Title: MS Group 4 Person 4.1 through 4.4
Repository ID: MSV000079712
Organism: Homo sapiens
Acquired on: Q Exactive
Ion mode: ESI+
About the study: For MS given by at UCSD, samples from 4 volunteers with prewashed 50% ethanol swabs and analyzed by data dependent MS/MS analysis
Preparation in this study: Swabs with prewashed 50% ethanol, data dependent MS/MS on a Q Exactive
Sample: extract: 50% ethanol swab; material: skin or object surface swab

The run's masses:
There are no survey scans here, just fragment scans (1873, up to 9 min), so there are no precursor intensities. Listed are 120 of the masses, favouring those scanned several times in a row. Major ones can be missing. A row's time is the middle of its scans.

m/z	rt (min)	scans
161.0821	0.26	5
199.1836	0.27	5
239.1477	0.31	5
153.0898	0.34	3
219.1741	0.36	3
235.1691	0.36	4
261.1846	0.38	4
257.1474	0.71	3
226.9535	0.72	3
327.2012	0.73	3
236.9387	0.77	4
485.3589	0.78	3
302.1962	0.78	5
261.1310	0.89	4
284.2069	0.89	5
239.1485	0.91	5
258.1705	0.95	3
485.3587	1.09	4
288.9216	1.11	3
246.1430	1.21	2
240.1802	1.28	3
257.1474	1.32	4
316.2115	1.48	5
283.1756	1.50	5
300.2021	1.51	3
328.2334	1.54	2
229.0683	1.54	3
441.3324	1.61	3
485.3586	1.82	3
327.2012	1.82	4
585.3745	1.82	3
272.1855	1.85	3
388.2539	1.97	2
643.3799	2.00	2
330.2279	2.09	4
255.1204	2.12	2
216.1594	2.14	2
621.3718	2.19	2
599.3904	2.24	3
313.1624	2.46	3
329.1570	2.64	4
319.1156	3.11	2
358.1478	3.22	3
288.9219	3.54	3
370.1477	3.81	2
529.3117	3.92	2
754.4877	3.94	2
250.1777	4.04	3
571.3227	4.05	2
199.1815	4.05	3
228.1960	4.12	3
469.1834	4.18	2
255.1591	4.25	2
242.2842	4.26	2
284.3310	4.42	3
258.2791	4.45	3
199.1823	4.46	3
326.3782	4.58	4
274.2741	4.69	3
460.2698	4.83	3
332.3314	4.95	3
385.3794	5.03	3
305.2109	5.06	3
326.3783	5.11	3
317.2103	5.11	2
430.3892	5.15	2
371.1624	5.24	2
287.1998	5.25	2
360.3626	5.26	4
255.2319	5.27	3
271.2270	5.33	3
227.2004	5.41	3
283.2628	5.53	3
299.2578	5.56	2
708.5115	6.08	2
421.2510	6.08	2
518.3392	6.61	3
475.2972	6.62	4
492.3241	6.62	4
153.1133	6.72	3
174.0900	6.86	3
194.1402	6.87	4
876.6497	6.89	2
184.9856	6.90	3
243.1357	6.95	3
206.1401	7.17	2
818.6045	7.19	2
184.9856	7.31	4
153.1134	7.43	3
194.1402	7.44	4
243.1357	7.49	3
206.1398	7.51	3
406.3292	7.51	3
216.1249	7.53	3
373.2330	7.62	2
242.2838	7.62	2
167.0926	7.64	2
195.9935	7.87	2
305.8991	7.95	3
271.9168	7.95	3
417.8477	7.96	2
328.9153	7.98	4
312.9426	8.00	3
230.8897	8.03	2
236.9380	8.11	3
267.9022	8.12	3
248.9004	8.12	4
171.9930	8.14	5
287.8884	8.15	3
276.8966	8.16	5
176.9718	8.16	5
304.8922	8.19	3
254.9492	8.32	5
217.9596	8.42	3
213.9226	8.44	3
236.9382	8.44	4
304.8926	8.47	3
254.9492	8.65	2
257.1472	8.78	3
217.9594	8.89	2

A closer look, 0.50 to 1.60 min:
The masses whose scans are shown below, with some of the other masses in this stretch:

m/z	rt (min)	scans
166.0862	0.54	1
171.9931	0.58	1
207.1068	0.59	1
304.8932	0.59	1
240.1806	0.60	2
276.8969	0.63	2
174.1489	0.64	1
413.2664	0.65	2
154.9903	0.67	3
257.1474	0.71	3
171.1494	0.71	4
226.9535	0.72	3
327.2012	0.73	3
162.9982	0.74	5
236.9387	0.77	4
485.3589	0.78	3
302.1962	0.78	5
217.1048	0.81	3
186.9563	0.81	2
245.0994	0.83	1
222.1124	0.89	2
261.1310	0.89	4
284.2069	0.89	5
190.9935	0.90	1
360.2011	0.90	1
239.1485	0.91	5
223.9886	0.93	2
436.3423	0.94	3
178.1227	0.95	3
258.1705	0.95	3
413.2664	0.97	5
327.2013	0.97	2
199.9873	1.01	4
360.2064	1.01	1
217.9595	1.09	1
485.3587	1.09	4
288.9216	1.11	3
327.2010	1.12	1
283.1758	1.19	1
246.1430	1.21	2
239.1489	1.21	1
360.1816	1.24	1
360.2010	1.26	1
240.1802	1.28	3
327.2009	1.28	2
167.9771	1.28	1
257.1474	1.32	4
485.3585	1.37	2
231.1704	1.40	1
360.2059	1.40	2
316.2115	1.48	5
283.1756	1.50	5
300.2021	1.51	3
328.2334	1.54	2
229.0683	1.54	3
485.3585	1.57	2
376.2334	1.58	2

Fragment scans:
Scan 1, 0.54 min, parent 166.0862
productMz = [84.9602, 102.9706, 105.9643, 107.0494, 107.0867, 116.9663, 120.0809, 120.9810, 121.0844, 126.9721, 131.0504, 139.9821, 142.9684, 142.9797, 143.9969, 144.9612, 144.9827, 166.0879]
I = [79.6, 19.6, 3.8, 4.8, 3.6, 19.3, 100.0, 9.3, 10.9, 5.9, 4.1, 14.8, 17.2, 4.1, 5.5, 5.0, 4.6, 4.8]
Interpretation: Likely Phenylalanine, NC(Cc1ccccc1)C(=O)O (C9H11NO2, [M+H]+). Some main peaks are unassigned, so the spectrum may be mixed.

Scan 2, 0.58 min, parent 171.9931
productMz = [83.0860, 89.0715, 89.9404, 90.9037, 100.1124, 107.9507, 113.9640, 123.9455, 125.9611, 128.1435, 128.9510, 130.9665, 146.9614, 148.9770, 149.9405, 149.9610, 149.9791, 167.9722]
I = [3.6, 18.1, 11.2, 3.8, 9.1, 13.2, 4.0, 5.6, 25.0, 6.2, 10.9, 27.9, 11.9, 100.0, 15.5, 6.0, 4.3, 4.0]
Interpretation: Likely inorganic or metal-containing ion.

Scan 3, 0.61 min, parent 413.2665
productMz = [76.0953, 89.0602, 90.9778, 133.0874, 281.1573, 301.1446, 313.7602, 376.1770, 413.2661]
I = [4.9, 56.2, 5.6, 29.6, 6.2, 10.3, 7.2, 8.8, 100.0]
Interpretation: Ion formula C24H38NaO4+; adduct and structure open. A better scan would help confirm this.

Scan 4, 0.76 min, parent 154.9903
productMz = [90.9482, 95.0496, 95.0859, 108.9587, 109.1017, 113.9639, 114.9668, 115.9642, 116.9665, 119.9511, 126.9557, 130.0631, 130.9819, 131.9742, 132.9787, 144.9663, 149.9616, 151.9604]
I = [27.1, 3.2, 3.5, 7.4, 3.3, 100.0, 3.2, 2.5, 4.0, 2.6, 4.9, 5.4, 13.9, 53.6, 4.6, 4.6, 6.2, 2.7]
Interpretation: Likely inorganic or metal-containing ion.

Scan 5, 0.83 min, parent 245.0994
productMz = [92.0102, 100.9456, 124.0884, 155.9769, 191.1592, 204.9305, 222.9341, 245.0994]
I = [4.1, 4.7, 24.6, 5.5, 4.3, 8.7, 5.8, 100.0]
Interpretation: Best ion formula, uncertain: C9H18NaO6+. Another ion of the same compound would help confirm this.

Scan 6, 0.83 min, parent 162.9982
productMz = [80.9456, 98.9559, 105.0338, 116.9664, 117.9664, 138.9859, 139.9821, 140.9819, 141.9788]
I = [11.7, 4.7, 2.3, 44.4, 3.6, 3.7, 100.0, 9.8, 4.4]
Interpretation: Likely inorganic or metal-containing ion.

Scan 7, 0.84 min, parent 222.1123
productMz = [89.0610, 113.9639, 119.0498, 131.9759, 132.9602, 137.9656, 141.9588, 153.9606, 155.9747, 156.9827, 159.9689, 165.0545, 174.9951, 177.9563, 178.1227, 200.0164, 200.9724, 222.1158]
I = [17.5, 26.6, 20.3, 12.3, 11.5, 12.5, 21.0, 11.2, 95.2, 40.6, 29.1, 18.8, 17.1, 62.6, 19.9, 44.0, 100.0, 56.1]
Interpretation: Precursor loses CO2 to 178.1227.

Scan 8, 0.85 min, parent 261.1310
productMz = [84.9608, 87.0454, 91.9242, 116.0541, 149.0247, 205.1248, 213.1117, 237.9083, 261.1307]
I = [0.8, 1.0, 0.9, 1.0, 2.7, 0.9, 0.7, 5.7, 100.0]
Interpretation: Ion formula C10H22NaO6+; adduct and structure open. Another ion of the same compound would help confirm this.

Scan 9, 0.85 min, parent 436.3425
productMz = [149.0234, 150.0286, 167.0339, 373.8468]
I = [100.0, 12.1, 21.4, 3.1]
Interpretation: Ion C26H46NO4+, likely [M+NH4]+ of C26H42O4; structure open.
Structure candidates for C26H42O4 [M+NH4]+, most likely first:
- Dinonyl phthalate, CCCCCCCCCOC(=O)c1ccccc1C(=O)OCCCCCCCCC: 0.10
- dinonan-2-yl benzene-1,3-dicarboxylate, CCCCCCCC(C)OC(=O)c1cccc(C(=O)OC(C)CCCCCCC)c1: 0.03
- Di(2,6-dimethyl-4-heptyl) phthalate, CC(C)CC(CC(C)C)OC(=O)c1ccccc1C(=O)OC(CC(C)C)CC(C)C: 0.03
- other: 0.84
Annotated peaks:
- 167.0339 = C8H7O4+
- 149.0234 = C8H5O3+

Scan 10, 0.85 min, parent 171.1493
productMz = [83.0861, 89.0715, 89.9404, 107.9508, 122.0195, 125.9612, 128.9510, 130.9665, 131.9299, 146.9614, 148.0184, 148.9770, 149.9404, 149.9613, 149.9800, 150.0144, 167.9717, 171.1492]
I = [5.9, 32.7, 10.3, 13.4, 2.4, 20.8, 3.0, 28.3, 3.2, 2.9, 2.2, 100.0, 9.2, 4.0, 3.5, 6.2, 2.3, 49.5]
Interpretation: Best ion formula, uncertain: C9H19N2O+. The call may need more than this one scan. Some main peaks are unassigned, so the spectrum may be mixed.

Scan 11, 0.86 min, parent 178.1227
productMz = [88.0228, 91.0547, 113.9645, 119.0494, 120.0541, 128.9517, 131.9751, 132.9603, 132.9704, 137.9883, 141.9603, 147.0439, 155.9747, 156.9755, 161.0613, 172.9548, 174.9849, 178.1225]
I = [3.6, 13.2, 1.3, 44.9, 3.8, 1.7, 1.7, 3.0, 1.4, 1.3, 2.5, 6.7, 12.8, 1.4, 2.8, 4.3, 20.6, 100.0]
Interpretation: Best ion formula, uncertain: C11H16NO+.
Annotated peaks:
- 178.1225 = C11H16NO+ precursor
- 119.0494 = C8H7O+
- 91.0547 = C7H7+

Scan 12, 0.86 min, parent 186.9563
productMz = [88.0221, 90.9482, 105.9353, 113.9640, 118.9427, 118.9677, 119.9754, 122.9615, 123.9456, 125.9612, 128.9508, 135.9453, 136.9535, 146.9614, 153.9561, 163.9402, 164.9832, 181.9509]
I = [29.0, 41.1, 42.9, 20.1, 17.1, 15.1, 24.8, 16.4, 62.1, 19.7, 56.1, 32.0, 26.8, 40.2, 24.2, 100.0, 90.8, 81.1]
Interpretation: Likely inorganic or metal-containing ion.

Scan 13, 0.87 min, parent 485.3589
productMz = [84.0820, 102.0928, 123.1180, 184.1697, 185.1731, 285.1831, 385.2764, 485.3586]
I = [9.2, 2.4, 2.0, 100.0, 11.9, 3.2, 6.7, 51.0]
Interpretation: Ion C26H49N2O6+, likely [M+H]+ of C26H48N2O6; structure open. A better scan would help confirm this.
Structure candidates for C26H48N2O6 [M+H]+, most likely first:
- CC1(C)CC(OC(=O)CCC(=O)OC2CC(C)(C)N(CCO)C(C)(C)C2)CC(C)(C)N1CCO: 0.40
- CCON1C(C)(C)CC(OC(=O)CCC(=O)OC2CC(C)(C)N(OCC)C(C)(C)C2)CC1(C)C: 0.04
- other: 0.56
Annotated peaks:
- 485.3586 = C26H49N2O6+ precursor
- 385.2764 = C25H37O3+
- 184.1697 = C11H22NO+
- 84.0820 = C5H10N+

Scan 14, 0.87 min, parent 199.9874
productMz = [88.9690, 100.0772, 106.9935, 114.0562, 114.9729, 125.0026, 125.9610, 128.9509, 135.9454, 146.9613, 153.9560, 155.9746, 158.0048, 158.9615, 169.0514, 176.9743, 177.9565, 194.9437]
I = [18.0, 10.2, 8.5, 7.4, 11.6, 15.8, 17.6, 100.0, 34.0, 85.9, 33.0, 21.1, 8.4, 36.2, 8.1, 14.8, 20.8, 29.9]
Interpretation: Likely inorganic or metal-containing ion.

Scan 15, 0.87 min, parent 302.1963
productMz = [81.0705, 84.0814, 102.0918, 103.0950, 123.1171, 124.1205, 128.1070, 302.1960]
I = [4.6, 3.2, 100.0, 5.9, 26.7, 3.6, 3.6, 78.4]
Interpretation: Tentatively CC1(C)CC(OC(=O)CCC(=O)O)CC(C)(C)N1CCO (C15H27NO5, [M+H]+).
Structure candidates for C15H27NO5 [M+H]+, most likely first:
- CC1(C)CC(OC(=O)CCC(=O)O)CC(C)(C)N1CCO: 0.66
- CC1(C)CC(O)CC(C)(C)N1CCOC(=O)CCC(=O)O: 0.05
- CCON1C(C)(C)CC(OC(=O)CCC(=O)O)CC1(C)C: 0.04
- CC(O)N1C(C)(C)CC(OC(=O)CCC(=O)O)CC1(C)C: 0.03
- other: 0.22
Annotated peaks:
- 302.1960 = C15H28NO5+ precursor
- 123.1171 = C9H15+
- 102.0918 = C5H12NO+
- 81.0705 = C6H9+

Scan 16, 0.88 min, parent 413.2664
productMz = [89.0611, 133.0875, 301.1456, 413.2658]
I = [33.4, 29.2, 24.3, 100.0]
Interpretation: Best ion formula, uncertain: C24H38NaO4+. A better scan would help confirm this.

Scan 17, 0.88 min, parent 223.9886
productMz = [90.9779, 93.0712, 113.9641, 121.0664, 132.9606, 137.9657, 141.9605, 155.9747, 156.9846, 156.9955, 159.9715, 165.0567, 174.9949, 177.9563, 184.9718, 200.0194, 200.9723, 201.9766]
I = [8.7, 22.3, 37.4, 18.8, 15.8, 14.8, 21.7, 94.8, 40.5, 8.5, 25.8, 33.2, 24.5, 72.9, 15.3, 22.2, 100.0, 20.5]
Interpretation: Likely inorganic or metal-containing ion.

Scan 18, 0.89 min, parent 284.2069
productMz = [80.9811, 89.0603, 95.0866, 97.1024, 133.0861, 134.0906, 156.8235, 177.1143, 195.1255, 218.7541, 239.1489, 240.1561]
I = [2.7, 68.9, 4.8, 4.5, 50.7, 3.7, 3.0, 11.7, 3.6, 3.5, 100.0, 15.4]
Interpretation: Tentatively 3,6,9,12,15-Pentaoxaheptadecan-1-ol, CCOCCOCCOCCOCCOCCO (C12H26O6, [M+NH4]+). Likely class: Organooxygen compounds.
Structure candidates for C12H26O6 [M+NH4]+, most likely first:
- 3,6,9,12,15-Pentaoxaheptadecan-1-ol, CCOCCOCCOCCOCCOCCO: 0.54
- other: 0.46
Annotated peaks:
- 239.1489 = C10H23O6+
- 133.0861 = C6H13O3+
- 97.1024 = C7H13+
- 95.0866 = C7H11+
- 89.0603 = C4H9O2+

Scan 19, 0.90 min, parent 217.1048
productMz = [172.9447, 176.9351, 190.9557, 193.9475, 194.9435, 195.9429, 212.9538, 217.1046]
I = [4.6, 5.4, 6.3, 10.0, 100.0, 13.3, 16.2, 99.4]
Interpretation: Likely inorganic or metal-containing ion.

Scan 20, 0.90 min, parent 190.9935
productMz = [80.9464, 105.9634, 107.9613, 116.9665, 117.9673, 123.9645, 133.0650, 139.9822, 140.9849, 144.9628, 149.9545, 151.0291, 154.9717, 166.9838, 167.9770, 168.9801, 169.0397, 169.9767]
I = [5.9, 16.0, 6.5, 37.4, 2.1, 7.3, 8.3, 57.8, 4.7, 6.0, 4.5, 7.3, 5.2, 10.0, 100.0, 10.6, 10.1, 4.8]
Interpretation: Likely inorganic or metal-containing ion.

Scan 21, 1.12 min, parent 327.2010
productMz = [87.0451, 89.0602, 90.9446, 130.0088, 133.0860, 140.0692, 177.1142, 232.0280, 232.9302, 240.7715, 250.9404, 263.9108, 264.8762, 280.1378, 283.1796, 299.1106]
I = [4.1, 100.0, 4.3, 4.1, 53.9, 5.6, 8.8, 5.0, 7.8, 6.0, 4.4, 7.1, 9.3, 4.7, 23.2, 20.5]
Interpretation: Best ion formula, uncertain: C14H31O8+. Another ion of the same compound would help confirm this.
Annotated peaks:
- 133.0860 = C6H13O3+
- 89.0602 = C4H9O2+
- 87.0451 = C4H7O2+

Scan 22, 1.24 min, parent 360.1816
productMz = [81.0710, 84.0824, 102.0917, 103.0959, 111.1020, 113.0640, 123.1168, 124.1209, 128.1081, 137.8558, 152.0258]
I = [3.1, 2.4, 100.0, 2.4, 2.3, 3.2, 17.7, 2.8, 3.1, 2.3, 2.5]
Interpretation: Low-mass fragments fit 123.1168 C9H15+, 102.0917 C5H12NO+. Tentative formulas, best first: C20H26NO5+ 0.25.

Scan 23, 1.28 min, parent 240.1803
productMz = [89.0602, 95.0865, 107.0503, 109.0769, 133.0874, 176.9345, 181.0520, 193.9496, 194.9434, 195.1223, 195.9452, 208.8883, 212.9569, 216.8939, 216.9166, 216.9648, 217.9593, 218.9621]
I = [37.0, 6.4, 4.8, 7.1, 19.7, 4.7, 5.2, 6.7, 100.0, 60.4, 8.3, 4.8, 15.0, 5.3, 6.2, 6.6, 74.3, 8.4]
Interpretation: Ion C10H26NO5+, likely [M+NH4]+ of C10H22O5; structure open. Some main peaks are unassigned, so the spectrum may be mixed.

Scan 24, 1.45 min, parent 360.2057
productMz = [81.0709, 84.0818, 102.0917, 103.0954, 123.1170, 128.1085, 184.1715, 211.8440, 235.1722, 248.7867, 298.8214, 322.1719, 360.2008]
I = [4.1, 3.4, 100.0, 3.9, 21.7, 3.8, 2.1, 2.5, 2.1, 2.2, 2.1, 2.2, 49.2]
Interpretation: Low-mass fragments fit 123.1170 C9H15+, 102.0917 C5H12NO+.

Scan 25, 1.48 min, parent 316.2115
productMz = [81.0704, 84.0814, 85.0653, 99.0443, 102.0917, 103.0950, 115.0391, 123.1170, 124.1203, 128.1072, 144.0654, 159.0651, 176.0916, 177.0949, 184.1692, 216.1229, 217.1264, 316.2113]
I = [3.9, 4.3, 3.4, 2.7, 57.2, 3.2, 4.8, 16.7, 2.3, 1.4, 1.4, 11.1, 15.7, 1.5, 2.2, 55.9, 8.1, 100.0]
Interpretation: Tentatively COC(=O)CCC(=O)OCCN1C(C)(C)CC(O)CC1(C)C (C16H29NO5, [M+H]+).
Structure candidates for C16H29NO5 [M+H]+, most likely first:
- COC(=O)CCC(=O)OCCN1C(C)(C)CC(O)CC1(C)C: 0.62
- C=C(CC(=O)OC)OOCCN1C(C)(C)CC(O)CC1(C)C: 0.07
- COC(=O)CCC(=O)OCCN1C(C)(C)CCC(O)C1(C)C: 0.05
- other: 0.26
Annotated peaks:
- 316.2113 = C16H30NO5+ precursor
- 216.1229 = C10H18NO4+
- 176.0916 = C7H14NO4+
- 159.0651 = C7H11O4+
- 123.1170 = C9H15+
- 115.0391 = C5H7O3+
- 102.0917 = C5H12NO+
- 99.0443 = C5H7O2+
- 85.0653 = C5H9O+
- 84.0814 = C5H10N+
- 81.0704 = C6H9+

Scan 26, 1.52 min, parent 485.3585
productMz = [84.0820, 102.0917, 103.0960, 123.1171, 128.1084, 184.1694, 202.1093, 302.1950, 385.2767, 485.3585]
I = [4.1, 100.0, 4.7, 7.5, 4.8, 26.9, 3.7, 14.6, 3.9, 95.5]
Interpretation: Likely CC1(C)CC(OC(=O)CCC(=O)OC2CC(C)(C)N(CCO)C(C)(C)C2)CC(C)(C)N1CCO (C26H48N2O6, [M+H]+). Likely class: Piperidines.
Structure candidates for C26H48N2O6 [M+H]+, most likely first:
- CC1(C)CC(OC(=O)CCC(=O)OC2CC(C)(C)N(CCO)C(C)(C)C2)CC(C)(C)N1CCO: 0.72
- CCON1C(C)(C)CC(OC(=O)CCC(=O)OC2CC(C)(C)N(OCC)C(C)(C)C2)CC1(C)C: 0.04
- other: 0.24
Annotated peaks:
- 485.3585 = C26H49N2O6+ precursor
- 184.1694 = C11H22NO+ (*C1CC(C)(C)N(CCO)C(C)(C)C1)
- 123.1171 = C9H15+
- 102.0917 = C5H12NO+

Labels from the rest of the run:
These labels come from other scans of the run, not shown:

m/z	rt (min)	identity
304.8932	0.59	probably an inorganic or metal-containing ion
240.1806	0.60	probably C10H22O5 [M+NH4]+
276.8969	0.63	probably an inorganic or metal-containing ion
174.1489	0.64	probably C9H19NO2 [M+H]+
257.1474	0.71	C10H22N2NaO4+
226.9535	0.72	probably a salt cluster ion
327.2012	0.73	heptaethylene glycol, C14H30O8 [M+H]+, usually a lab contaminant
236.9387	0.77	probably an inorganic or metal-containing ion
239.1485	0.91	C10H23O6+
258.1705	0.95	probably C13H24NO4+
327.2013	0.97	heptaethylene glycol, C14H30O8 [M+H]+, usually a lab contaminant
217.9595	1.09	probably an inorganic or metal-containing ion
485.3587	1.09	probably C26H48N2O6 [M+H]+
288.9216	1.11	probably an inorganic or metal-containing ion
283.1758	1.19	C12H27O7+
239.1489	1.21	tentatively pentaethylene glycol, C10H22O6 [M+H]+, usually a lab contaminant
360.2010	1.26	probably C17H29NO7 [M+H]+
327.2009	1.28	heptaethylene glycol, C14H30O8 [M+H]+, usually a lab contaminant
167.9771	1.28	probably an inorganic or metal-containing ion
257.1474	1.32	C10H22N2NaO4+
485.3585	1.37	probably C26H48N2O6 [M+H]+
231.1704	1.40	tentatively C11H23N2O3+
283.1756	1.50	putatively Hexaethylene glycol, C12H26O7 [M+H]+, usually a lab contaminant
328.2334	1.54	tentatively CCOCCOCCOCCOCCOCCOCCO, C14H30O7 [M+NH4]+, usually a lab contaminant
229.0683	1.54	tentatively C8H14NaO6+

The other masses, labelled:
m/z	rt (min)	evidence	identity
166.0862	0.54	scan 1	likely Phenylalanine, C9H11NO2 [M+H]+ (the spectrum may be mixed)
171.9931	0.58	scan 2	probably an inorganic or metal-containing ion
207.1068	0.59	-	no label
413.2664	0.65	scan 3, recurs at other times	probably C24H38NaO4+ (perhaps background, or a peak's tail)
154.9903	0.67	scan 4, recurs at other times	probably an inorganic or metal-containing ion (perhaps background, or a peak's tail)
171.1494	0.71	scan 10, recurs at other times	tentatively C9H19N2O+ (the spectrum may be mixed) (perhaps background, or a peak's tail)
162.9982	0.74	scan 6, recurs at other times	probably an inorganic or metal-containing ion (perhaps background, or a peak's tail)
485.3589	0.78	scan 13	probably C26H48N2O6 [M+H]+
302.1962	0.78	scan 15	tentatively CC1(C)CC(OC(=O)CCC(=O)O)CC(C)(C)N1CCO, C15H27NO5 [M+H]+, usually a lab contaminant
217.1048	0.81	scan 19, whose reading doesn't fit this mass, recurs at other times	no label (perhaps background, or a peak's tail)
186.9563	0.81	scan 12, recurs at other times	probably an inorganic or metal-containing ion (perhaps background, or a peak's tail)
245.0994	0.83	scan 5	tentatively C9H18NaO6+
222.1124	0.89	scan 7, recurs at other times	no label (perhaps background, or a peak's tail)
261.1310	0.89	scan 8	probably C10H22NaO6+
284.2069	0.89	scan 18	tentatively 3,6,9,12,15-Pentaoxaheptadecan-1-ol, C12H26O6 [M+NH4]+, usually a lab contaminant
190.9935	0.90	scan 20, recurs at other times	probably an inorganic or metal-containing ion (perhaps background, or a peak's tail)
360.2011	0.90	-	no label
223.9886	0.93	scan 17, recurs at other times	probably an inorganic or metal-containing ion (perhaps background, or a peak's tail)
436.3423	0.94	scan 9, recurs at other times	probably C26H42O4 [M+NH4]+ (perhaps background, or a peak's tail)
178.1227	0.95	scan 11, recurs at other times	tentatively C11H16NO+ (perhaps background, or a peak's tail)
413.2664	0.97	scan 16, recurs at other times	tentatively C24H38NaO4+ (perhaps background, or a peak's tail)
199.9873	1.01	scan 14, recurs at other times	probably an inorganic or metal-containing ion (perhaps background, or a peak's tail)
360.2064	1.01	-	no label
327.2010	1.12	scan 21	tentatively C14H31O8+
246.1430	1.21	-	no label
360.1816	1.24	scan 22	no label
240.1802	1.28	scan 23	probably C10H22O5 [M+NH4]+ (the spectrum may be mixed)
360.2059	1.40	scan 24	no label
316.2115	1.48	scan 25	tentatively COC(=O)CCC(=O)OCCN1C(C)(C)CC(O)CC1(C)C, C16H29NO5 [M+H]+, usually a lab contaminant
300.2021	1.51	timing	probably [M+NH4]+ of the molecule that gives 283.1756 (putatively Hexaethylene glycol), usually a lab contaminant
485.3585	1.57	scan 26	likely CC1(C)CC(OC(=O)CCC(=O)OC2CC(C)(C)N(CCO)C(C)(C)C2)CC(C)(C)N1CCO, C26H48N2O6 [M+H]+, usually a lab contaminant
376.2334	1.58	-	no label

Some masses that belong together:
- At 1.50 min, 2 masses probably come from one molecule, putatively Hexaethylene glycol (C12H26O7), usually a lab contaminant: 283.1756 [M+H]+ and 300.2021 [M+NH4]+.